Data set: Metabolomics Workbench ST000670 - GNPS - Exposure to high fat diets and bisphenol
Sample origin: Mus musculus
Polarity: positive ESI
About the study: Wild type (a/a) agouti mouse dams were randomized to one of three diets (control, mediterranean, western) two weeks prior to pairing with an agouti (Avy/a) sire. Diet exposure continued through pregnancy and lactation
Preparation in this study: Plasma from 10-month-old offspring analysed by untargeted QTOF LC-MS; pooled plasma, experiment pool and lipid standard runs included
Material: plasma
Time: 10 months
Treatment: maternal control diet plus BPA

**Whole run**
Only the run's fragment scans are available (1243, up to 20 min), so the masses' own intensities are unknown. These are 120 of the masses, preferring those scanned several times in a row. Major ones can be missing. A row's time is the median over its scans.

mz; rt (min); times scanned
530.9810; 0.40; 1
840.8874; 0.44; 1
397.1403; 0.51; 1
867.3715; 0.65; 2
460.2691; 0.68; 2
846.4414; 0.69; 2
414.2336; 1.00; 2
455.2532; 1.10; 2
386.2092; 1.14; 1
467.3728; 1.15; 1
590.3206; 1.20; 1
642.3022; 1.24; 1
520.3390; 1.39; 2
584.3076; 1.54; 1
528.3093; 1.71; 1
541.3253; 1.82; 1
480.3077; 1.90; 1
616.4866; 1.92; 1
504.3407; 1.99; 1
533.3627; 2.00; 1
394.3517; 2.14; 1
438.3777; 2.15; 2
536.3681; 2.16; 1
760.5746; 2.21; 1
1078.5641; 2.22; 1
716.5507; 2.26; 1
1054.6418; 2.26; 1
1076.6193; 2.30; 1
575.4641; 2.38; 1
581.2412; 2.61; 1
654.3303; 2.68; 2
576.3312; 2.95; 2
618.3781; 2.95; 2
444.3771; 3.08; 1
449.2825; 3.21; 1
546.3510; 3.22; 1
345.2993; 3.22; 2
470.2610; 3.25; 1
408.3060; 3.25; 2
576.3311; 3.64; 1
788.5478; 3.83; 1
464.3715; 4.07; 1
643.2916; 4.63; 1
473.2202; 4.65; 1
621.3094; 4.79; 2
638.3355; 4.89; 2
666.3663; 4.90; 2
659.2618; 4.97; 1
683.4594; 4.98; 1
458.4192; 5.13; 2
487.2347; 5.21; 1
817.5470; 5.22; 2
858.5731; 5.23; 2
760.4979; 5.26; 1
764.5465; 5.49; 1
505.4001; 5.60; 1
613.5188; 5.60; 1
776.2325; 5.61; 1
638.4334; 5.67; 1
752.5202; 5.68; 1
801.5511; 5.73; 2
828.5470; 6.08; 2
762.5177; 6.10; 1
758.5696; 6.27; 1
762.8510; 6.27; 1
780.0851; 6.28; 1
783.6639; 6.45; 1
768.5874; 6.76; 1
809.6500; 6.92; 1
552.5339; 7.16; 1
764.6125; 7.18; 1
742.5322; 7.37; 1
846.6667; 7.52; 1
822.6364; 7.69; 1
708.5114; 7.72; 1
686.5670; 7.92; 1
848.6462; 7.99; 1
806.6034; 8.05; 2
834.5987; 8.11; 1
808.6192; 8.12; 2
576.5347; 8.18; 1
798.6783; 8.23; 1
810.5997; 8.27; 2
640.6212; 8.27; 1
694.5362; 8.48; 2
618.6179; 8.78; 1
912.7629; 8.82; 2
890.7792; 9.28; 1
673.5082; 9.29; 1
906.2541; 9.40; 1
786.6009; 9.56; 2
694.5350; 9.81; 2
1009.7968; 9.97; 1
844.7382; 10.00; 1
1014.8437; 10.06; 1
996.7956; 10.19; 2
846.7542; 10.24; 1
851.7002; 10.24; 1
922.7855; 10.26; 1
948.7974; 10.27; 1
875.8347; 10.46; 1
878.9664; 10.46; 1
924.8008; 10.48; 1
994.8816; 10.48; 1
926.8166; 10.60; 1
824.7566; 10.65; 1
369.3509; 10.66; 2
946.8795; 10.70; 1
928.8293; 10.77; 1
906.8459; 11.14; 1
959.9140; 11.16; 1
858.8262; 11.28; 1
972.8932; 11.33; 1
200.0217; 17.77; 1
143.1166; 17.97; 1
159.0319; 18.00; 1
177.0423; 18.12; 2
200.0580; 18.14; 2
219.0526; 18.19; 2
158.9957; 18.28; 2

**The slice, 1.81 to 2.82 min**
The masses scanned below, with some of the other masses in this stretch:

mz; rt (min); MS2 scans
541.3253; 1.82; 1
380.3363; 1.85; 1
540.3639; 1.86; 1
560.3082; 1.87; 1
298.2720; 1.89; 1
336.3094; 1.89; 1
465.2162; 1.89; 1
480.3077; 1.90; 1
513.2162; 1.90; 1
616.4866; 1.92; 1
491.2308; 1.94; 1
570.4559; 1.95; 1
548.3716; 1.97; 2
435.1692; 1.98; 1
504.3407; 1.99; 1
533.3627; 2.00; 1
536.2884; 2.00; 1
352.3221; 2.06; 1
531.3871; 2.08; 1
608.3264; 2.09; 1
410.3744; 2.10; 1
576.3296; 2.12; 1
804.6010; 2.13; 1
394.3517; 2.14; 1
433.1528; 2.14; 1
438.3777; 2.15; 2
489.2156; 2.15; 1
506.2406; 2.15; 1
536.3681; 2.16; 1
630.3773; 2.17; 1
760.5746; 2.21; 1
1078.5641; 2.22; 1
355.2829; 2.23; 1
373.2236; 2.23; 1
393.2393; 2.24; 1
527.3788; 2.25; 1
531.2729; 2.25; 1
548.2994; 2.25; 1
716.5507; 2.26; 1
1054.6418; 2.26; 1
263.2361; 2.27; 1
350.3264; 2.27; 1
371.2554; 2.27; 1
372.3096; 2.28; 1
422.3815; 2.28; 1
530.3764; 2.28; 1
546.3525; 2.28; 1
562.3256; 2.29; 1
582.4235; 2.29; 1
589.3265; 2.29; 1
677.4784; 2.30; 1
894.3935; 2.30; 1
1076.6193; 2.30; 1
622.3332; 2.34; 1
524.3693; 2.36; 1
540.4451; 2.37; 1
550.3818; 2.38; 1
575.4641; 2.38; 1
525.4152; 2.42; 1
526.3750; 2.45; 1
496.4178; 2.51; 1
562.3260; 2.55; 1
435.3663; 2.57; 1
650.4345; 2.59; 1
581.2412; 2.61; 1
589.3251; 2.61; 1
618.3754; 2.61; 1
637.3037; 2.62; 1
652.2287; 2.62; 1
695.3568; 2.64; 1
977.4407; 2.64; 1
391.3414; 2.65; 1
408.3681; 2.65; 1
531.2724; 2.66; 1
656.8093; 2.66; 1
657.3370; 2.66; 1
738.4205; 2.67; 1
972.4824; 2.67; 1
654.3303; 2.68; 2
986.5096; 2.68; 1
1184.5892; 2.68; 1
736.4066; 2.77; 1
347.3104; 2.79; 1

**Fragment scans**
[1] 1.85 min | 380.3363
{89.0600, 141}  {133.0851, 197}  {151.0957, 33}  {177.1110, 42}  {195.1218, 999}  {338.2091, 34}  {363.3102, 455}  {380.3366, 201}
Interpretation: Likely 3,6,9,12-Tetraoxatetracosan-1-ol, CCCCCCCCCCCCOCCOCCOCCOCCO or a close isomer (C20H42O5, [M+NH4]+). Confidence 0.79.
Peaks:
380.3366 = C20H46NO5+ (precursor)
363.3102 = C20H43O5+
195.1218 = C8H19O5+

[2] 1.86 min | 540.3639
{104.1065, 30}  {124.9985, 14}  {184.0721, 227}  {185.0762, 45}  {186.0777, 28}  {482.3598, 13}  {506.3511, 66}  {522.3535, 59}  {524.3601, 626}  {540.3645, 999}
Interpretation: Ion C26H55NO8P+, likely [M+H]+ of C26H54NO8P; structure open.

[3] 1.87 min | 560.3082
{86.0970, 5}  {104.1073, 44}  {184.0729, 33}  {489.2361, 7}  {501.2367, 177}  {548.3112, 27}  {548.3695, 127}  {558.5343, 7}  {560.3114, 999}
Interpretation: Losses from the precursor: C3H9N to 501.2367. By mass alone: 104.1073 C5H14NO+. Often a marker: 104.1073 (choline); isomers are possible. Formula: undetermined. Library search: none.

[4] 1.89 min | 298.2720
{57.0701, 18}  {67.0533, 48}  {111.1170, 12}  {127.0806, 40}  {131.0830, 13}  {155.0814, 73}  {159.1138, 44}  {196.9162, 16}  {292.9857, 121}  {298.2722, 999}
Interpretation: By mass alone: 57.0701 C4H9+. Formula: undetermined. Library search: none.

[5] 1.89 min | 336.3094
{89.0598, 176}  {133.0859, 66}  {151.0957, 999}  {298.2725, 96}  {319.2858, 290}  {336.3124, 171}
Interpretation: Tentatively Triethylene Glycol Monododecyl Ether, CCCCCCCCCCCCOCCOCCOCCO or a related isomer (C18H38O4, [M+NH4]+). Confidence 0.70.
Peaks:
336.3124 = C18H42NO4+ (precursor)
151.0957 = C6H15O4+

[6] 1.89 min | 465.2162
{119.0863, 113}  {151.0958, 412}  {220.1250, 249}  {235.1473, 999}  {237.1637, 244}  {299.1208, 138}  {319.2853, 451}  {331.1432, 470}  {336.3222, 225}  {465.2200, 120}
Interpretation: By mass alone: 119.0863 C9H11+. Formula: undetermined. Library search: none.

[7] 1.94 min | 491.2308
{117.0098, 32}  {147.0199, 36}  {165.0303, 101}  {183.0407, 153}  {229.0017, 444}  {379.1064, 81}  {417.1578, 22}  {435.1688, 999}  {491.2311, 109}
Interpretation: Best ion formula, uncertain: C23H41O7P2+. Confidence 0.59.
Peaks:
491.2311 = C23H41O7P2+ (precursor)
435.1688 = C19H33O7P2+
379.1064 = C15H25O7P2+
229.0017 = C5H11O6P2+
165.0303 = C5H10O4P+

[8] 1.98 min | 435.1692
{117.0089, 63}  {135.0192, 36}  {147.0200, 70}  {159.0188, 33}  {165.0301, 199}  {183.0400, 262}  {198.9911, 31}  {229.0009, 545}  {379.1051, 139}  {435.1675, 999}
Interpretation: Best ion formula, uncertain: C24H29NaO4P+. May be an in-source fragment. Confidence 0.76.
Peaks:
435.1675 = C24H29NaO4P+ (precursor)
379.1051 = C20H21NaO4P+
229.0009 = C10H7NaO3P+
159.0188 = C4H9NaO3P+

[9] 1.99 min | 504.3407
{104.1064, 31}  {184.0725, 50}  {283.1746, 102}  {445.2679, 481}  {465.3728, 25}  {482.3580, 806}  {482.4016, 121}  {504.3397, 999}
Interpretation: Best ion formula, uncertain: C24H52NNaO6P+.

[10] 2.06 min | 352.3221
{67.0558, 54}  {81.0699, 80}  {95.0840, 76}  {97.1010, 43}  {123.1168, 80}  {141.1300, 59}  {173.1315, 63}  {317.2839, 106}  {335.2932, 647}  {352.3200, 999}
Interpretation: Ion C22H42NO2+, likely [M+NH4]+ of C22H38O2; structure open. Confidence 0.87. Likely class: Fatty Acyls.
Peaks:
352.3200 = C22H42NO2+ (precursor)
335.2932 = C22H39O2+
317.2839 = C22H37O+
173.1315 = C13H17+
123.1168 = C9H15+
97.1010 = C7H13+
81.0699 = C6H9+

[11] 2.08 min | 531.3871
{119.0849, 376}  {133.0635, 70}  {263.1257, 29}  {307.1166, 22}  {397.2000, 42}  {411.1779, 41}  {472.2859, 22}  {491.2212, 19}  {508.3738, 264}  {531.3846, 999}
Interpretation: Ion C27H56NaO8+, likely [M+Na]+ of C27H56O8; structure open. This ion alone may not settle the call. Confidence 0.72.
Peaks:
531.3846 = C27H56NaO8+ (precursor)
133.0635 = C9H9O+
119.0849 = C9H11+

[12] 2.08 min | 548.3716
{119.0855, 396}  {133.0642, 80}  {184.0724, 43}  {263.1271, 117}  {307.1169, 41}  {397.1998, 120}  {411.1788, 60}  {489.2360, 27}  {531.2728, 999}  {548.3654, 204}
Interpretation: Ion formula C28H55NO7P+; adduct and structure open. Some main peaks are unassigned, so the spectrum may be mixed.

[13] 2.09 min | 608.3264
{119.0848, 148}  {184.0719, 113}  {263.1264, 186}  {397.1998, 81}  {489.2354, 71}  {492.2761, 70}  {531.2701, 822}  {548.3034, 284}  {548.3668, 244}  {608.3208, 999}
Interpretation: Losses from the precursor: C2H4O2 to 548.3034. By mass alone: 119.0848 C9H11+. Formula: undetermined. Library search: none.

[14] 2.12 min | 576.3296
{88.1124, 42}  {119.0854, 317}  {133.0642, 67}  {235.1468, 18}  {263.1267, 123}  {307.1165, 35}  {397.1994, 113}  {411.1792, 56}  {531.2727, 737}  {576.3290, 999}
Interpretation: Losses from the precursor: C2H7N to 531.2727. By mass alone: 119.0854 C9H11+, 88.1124 C5H14N+. Formula candidates: C28H51NO9P+, score 0.32; C35H46NO6+, score 0.10. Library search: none.

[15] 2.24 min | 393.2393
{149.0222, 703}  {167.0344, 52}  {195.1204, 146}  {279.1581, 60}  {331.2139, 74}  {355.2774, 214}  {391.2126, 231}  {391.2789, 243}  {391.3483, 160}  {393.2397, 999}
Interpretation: Ion formula C21H38KO4+; adduct and structure open. This ion alone may not settle the call.

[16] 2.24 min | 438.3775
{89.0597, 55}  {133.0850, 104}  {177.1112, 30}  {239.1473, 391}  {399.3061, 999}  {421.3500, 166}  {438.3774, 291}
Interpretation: Ion C23H52NO6+, likely [M+NH4]+ of C23H48O6; structure open. Some main peaks are unassigned, so the spectrum may be mixed.

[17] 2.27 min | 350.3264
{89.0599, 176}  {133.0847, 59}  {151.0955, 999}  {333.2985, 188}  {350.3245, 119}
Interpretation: Tentatively 2-[2-(2-tridecoxyethoxy)ethoxy]ethanol, CCCCCCCCCCCCCOCCOCCOCCO or a related isomer (C19H40O4, [M+NH4]+). Confidence 0.51.
Peaks:
350.3245 = C19H44NO4+ (precursor)
333.2985 = C19H41O4+
151.0955 = C6H15O4+

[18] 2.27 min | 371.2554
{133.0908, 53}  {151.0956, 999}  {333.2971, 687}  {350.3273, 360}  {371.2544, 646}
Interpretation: Comes out with scan 17, and together they fit one molecule, C19H40O4, as [M+NH4]+ there and [M+K]+ here. So this ion is probably C19H40KO4+.

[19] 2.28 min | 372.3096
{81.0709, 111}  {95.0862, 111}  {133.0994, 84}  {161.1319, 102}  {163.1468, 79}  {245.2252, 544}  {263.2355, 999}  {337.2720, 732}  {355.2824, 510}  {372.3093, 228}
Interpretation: Ion formula C21H42NO4+; adduct and structure open. Confidence 1.00.
Peaks:
372.3093 = C21H42NO4+ (precursor)
355.2824 = C21H39O4+
337.2720 = C21H37O3+
263.2355 = C18H31O+
245.2252 = C18H29+
163.1468 = C12H19+
161.1319 = C12H17+
95.0862 = C7H11+

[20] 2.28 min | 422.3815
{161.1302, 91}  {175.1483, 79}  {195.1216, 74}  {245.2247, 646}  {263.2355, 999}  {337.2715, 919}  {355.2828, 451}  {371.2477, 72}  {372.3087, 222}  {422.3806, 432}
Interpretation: Formula: undetermined. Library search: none.

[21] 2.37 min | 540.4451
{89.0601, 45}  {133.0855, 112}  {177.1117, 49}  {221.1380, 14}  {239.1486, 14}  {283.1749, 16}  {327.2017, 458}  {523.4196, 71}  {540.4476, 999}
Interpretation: Ion C28H62NO8+, likely [M+NH4]+ of C28H58O8; structure open. Confidence 0.87.
Structure candidates for C28H58O8 [M+NH4]+, most likely first:
CCCCCCCCCCCCCCOCCOCCOCCOCCOCCOCCOCCO, p=26%
CCCCCCCCCCCCC(C)OCCOCCOCCOCCOCCOCCOCCO (in silico), p=6%
other, p=68%
Peaks:
540.4476 = C28H62NO8+ (precursor)
523.4196 = C28H59O8+
327.2017 = C14H31O8+

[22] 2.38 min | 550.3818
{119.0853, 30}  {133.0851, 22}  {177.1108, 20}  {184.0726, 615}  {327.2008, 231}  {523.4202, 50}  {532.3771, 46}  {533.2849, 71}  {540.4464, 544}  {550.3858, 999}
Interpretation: [M+H]+ of LPC 20:1, C28H56NO7P.

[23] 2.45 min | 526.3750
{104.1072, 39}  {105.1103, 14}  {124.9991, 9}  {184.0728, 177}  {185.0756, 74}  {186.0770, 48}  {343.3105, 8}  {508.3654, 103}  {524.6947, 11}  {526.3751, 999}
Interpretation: Losses from the precursor: H2O to 508.3654. By mass alone: 104.1072 C5H14NO+. Often a marker: 104.1072 (choline); isomers are possible. Formula: undetermined. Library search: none.

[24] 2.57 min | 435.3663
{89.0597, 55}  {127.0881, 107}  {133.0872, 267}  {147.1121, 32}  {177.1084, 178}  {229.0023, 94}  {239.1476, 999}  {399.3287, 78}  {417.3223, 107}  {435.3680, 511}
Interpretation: Ion formula C24H51O6+; adduct and structure open. This ion alone may not settle the call. Confidence 0.95.
Peaks:
435.3680 = C24H51O6+ (precursor)
239.1476 = C10H23O6+

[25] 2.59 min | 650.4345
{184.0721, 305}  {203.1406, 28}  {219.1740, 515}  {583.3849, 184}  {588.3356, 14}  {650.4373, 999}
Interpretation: Ion C33H65NO9P+, likely [M+H]+ of C33H64NO9P; structure open. Confidence 0.70. Likely class: Glycerophospholipids.
Peaks:
650.4373 = C33H65NO9P+ (precursor)
219.1740 = C15H23O+
184.0721 = C5H15NO4P+

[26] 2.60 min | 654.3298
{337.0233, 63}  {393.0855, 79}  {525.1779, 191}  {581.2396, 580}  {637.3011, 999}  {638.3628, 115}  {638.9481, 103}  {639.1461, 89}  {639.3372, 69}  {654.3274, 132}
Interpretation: Tentatively CC(C)(C)c1ccc(OP2(=O)OCC3(CO2)COP(=O)(Oc2ccc(C(C)(C)C)cc2C(C)(C)C)OC3)c(C(C)(C)C)c1 (C33H50O8P2, [M+NH4]+). Confidence 0.62.
Structure candidates for C33H50O8P2 [M+NH4]+, most likely first:
CC(C)(C)c1ccc(OP2(=O)OCC3(CO2)COP(=O)(Oc2ccc(C(C)(C)C)cc2C(C)(C)C)OC3)c(C(C)(C)C)c1, p=62%
other, p=38%
Peaks:
654.3274 = C33H54NO8P2+ (precursor)
637.3011 = C33H51O8P2+
581.2396 = C29H43O8P2+
525.1779 = C25H35O8P2+
393.0855 = C15H23O8P2+

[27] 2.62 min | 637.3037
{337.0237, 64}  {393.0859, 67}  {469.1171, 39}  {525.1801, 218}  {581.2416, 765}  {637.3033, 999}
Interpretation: Elutes with scan 26, and together they fit one molecule, C33H50O8P2, as [M+NH4]+ there and [M+H]+ here. So this ion is probably C33H51O8P2+.
Peaks:
637.3033 = C33H51O8P2+ (precursor)
581.2416 = C29H43O8P2+
525.1801 = C25H35O8P2+
469.1171 = C21H27O8P2+
393.0859 = C15H23O8P2+

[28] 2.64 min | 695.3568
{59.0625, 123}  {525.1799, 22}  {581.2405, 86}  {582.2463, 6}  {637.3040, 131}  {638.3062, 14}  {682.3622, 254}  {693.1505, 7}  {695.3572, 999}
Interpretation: Best ion formula, uncertain: C35H57N2O8P2+. This ion alone may not settle the call.

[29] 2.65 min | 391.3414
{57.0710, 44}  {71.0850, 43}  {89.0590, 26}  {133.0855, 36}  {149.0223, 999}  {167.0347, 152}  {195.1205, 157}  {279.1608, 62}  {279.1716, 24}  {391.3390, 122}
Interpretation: Best ion formula, uncertain: C22H47O5+.

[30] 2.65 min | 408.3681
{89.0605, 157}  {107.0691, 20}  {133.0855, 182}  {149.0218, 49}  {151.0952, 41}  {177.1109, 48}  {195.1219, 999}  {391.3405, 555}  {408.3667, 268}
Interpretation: Tentatively 2-[2-[2-(2-tetradecoxyethoxy)ethoxy]ethoxy]ethanol, CCCCCCCCCCCCCCOCCOCCOCCOCCO or a related isomer (C22H46O5, [M+NH4]+). Confidence 0.51.
Peaks:
408.3667 = C22H50NO5+ (precursor)
391.3405 = C22H47O5+
195.1219 = C8H19O5+
151.0952 = C6H15O4+

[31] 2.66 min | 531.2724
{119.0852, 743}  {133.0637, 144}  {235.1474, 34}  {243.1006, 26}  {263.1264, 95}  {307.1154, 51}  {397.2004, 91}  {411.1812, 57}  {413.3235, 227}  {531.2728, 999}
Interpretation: Best ion formula, uncertain: C33H39O6+. This ion alone may not settle the call. Confidence 0.53.
Peaks:
531.2728 = C33H39O6+ (precursor)
411.1812 = C24H27O6+
397.2004 = C24H29O5+
307.1154 = C16H19O6+
263.1264 = C15H19O4+
235.1474 = C18H19+
133.0637 = C9H9O+
119.0852 = C9H11+

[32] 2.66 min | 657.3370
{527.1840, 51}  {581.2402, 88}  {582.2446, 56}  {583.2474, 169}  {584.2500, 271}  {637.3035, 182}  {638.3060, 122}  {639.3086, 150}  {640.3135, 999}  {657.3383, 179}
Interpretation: Formula candidates: C41H48ClF2N2O+, score 0.08. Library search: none.

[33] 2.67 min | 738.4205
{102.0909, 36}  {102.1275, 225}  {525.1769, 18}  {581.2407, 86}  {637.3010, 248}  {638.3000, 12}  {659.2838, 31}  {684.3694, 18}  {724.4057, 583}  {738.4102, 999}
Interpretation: By mass alone: 102.1275 C6H16N+. Formula candidates: C42H60NO10+, score 0.26. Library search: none.

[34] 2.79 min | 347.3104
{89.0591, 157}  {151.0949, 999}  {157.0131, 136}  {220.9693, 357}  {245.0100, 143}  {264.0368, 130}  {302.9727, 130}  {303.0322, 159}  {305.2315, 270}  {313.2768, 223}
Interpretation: By mass alone: 89.0591 C4H9O2+. Often a marker: 89.0591 (polyethylene glycol unit); isomers are possible. Formula: undetermined. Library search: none.

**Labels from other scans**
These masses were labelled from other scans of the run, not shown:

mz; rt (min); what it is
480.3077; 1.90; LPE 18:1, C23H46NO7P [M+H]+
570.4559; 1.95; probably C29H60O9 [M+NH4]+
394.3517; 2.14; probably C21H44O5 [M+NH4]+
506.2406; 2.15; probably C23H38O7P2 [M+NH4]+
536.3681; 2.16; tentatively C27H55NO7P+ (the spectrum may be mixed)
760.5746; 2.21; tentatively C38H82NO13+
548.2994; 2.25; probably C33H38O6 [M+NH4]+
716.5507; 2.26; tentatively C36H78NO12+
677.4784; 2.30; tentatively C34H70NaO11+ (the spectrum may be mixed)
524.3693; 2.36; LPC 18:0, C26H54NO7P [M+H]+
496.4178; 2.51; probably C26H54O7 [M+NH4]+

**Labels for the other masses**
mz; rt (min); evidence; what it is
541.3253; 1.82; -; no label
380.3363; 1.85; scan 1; likely 3,6,9,12-Tetraoxatetracosan-1-ol or an isomer, C20H42O5 [M+NH4]+, usually a lab contaminant
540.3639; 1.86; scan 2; probably C26H54NO8P [M+H]+
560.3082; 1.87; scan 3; no label
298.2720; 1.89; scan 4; no label
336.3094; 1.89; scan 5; tentatively Triethylene Glycol Monododecyl Ether or an isomer, C18H38O4 [M+NH4]+, usually a lab contaminant
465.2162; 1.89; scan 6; no label
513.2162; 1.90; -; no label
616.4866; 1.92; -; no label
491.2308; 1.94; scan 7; tentatively C23H41O7P2+
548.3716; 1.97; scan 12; probably C28H55NO7P+ (the spectrum may be mixed)
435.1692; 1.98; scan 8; tentatively C24H29NaO4P+
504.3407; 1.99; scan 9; tentatively C24H52NNaO6P+
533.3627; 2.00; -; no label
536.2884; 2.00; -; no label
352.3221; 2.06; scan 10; probably C22H38O2 [M+NH4]+
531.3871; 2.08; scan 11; probably C27H56O8 [M+Na]+
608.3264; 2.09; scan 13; no label
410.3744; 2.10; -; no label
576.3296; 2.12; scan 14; no label
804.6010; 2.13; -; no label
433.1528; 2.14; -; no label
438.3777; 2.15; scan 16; probably C23H48O6 [M+NH4]+ (the spectrum may be mixed)
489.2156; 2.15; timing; probably [M+H]+ of the molecule that gives 506.2406 (C23H38O7P2)
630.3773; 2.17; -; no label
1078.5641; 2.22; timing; probably [2M+NH4]+ of the molecule that gives 548.2994 (C33H38O6)
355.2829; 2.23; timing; probably [M+Na]+ of the molecule that gives 350.3264 (tentatively 2-[2-(2-tridecoxyethoxy)ethoxy]ethanol or an isomer), usually a lab contaminant
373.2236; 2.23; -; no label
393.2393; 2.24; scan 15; probably C21H38KO4+
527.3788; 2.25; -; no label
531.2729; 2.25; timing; probably [M+H]+ of the molecule that gives 548.2994 (C33H38O6)
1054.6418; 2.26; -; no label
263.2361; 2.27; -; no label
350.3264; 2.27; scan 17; tentatively 2-[2-(2-tridecoxyethoxy)ethoxy]ethanol or an isomer, C19H40O4 [M+NH4]+, usually a lab contaminant
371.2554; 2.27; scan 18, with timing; probably [M+K]+ of the molecule that gives 350.3264 (tentatively 2-[2-(2-tridecoxyethoxy)ethoxy]ethanol or an isomer), usually a lab contaminant
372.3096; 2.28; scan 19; C21H42NO4+
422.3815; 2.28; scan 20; no label
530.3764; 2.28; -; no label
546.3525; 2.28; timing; probably [M+Na]+ of the molecule that gives 524.3693 (LPC 18:0)
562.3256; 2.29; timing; probably [M+K]+ of the molecule that gives 524.3693 (LPC 18:0)
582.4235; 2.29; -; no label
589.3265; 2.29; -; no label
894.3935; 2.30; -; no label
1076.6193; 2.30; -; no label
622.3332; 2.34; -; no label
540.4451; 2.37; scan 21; probably C28H58O8 [M+NH4]+
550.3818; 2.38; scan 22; likely LPC 20:1, C28H56NO7P [M+H]+
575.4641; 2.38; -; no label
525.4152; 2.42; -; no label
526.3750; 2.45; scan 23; no label
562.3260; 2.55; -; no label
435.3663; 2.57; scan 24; probably C24H51O6+
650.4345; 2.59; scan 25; probably C33H64NO9P [M+H]+
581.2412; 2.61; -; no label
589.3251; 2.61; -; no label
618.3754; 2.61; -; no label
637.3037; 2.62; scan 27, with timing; probably [M+H]+ of the molecule that gives 654.3303 (C33H50O8P2), usually a lab contaminant
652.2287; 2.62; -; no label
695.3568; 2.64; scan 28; tentatively C35H57N2O8P2+
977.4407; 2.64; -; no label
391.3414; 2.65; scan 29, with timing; probably [M+H]+ of the molecule that gives 408.3681 (C22H46O5), usually a lab contaminant
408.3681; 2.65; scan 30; tentatively 2-[2-[2-(2-tetradecoxyethoxy)ethoxy]ethoxy]ethanol or an isomer, C22H46O5 [M+NH4]+, usually a lab contaminant
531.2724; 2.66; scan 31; tentatively C33H39O6+
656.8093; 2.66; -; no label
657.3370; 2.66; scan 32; no label
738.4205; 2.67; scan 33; no label
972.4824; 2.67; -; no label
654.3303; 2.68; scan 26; tentatively CC(C)(C)c1ccc(OP2(=O)OCC3(CO2)COP(=O)(Oc2ccc(C(C)(C)C)cc2C(C)(C)C)OC3)c(C(C)(C)C)c1, C33H50O8P2 [M+NH4]+, usually a lab contaminant
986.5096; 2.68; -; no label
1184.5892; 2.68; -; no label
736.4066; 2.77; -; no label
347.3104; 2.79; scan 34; no label

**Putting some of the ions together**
- At 2.15 min, 2 masses probably come from one molecule, C23H38O7P2: 506.2406 [M+NH4]+ and 489.2156 [M+H]+.
- At 2.25 min, 3 masses probably come from one molecule, C33H38O6: 548.2994 [M+NH4]+, 531.2729 [M+H]+ and 1078.5641 [2M+NH4]+.
- At 2.27 min, 3 masses probably come from one molecule, tentatively 2-[2-(2-tridecoxyethoxy)ethoxy]ethanol or an isomer (C19H40O4), usually a lab contaminant: 350.3264 [M+NH4]+, 355.2829 [M+Na]+ and 371.2554 [M+K]+.
- At 2.36 min, 3 masses probably come from one molecule, LPC 18:0 (C26H54NO7P): 524.3693 [M+H]+, 546.3525 [M+Na]+ and 562.3256 [M+K]+.
- At 2.65 min, 2 masses probably come from one molecule, tentatively 2-[2-[2-(2-tetradecoxyethoxy)ethoxy]ethoxy]ethanol or an isomer (C22H46O5), usually a lab contaminant: 408.3681 [M+NH4]+ and 391.3414 [M+H]+.
- At 2.68 min, 2 masses probably come from one molecule, tentatively CC(C)(C)c1ccc(OP2(=O)OCC3(CO2)COP(=O)(Oc2ccc(C(C)(C)C)cc2C(C)(C)C)OC3)c(C(C)(C)C)c1 (C33H50O8P2), usually a lab contaminant: 654.3303 [M+NH4]+ and 637.3037 [M+H]+.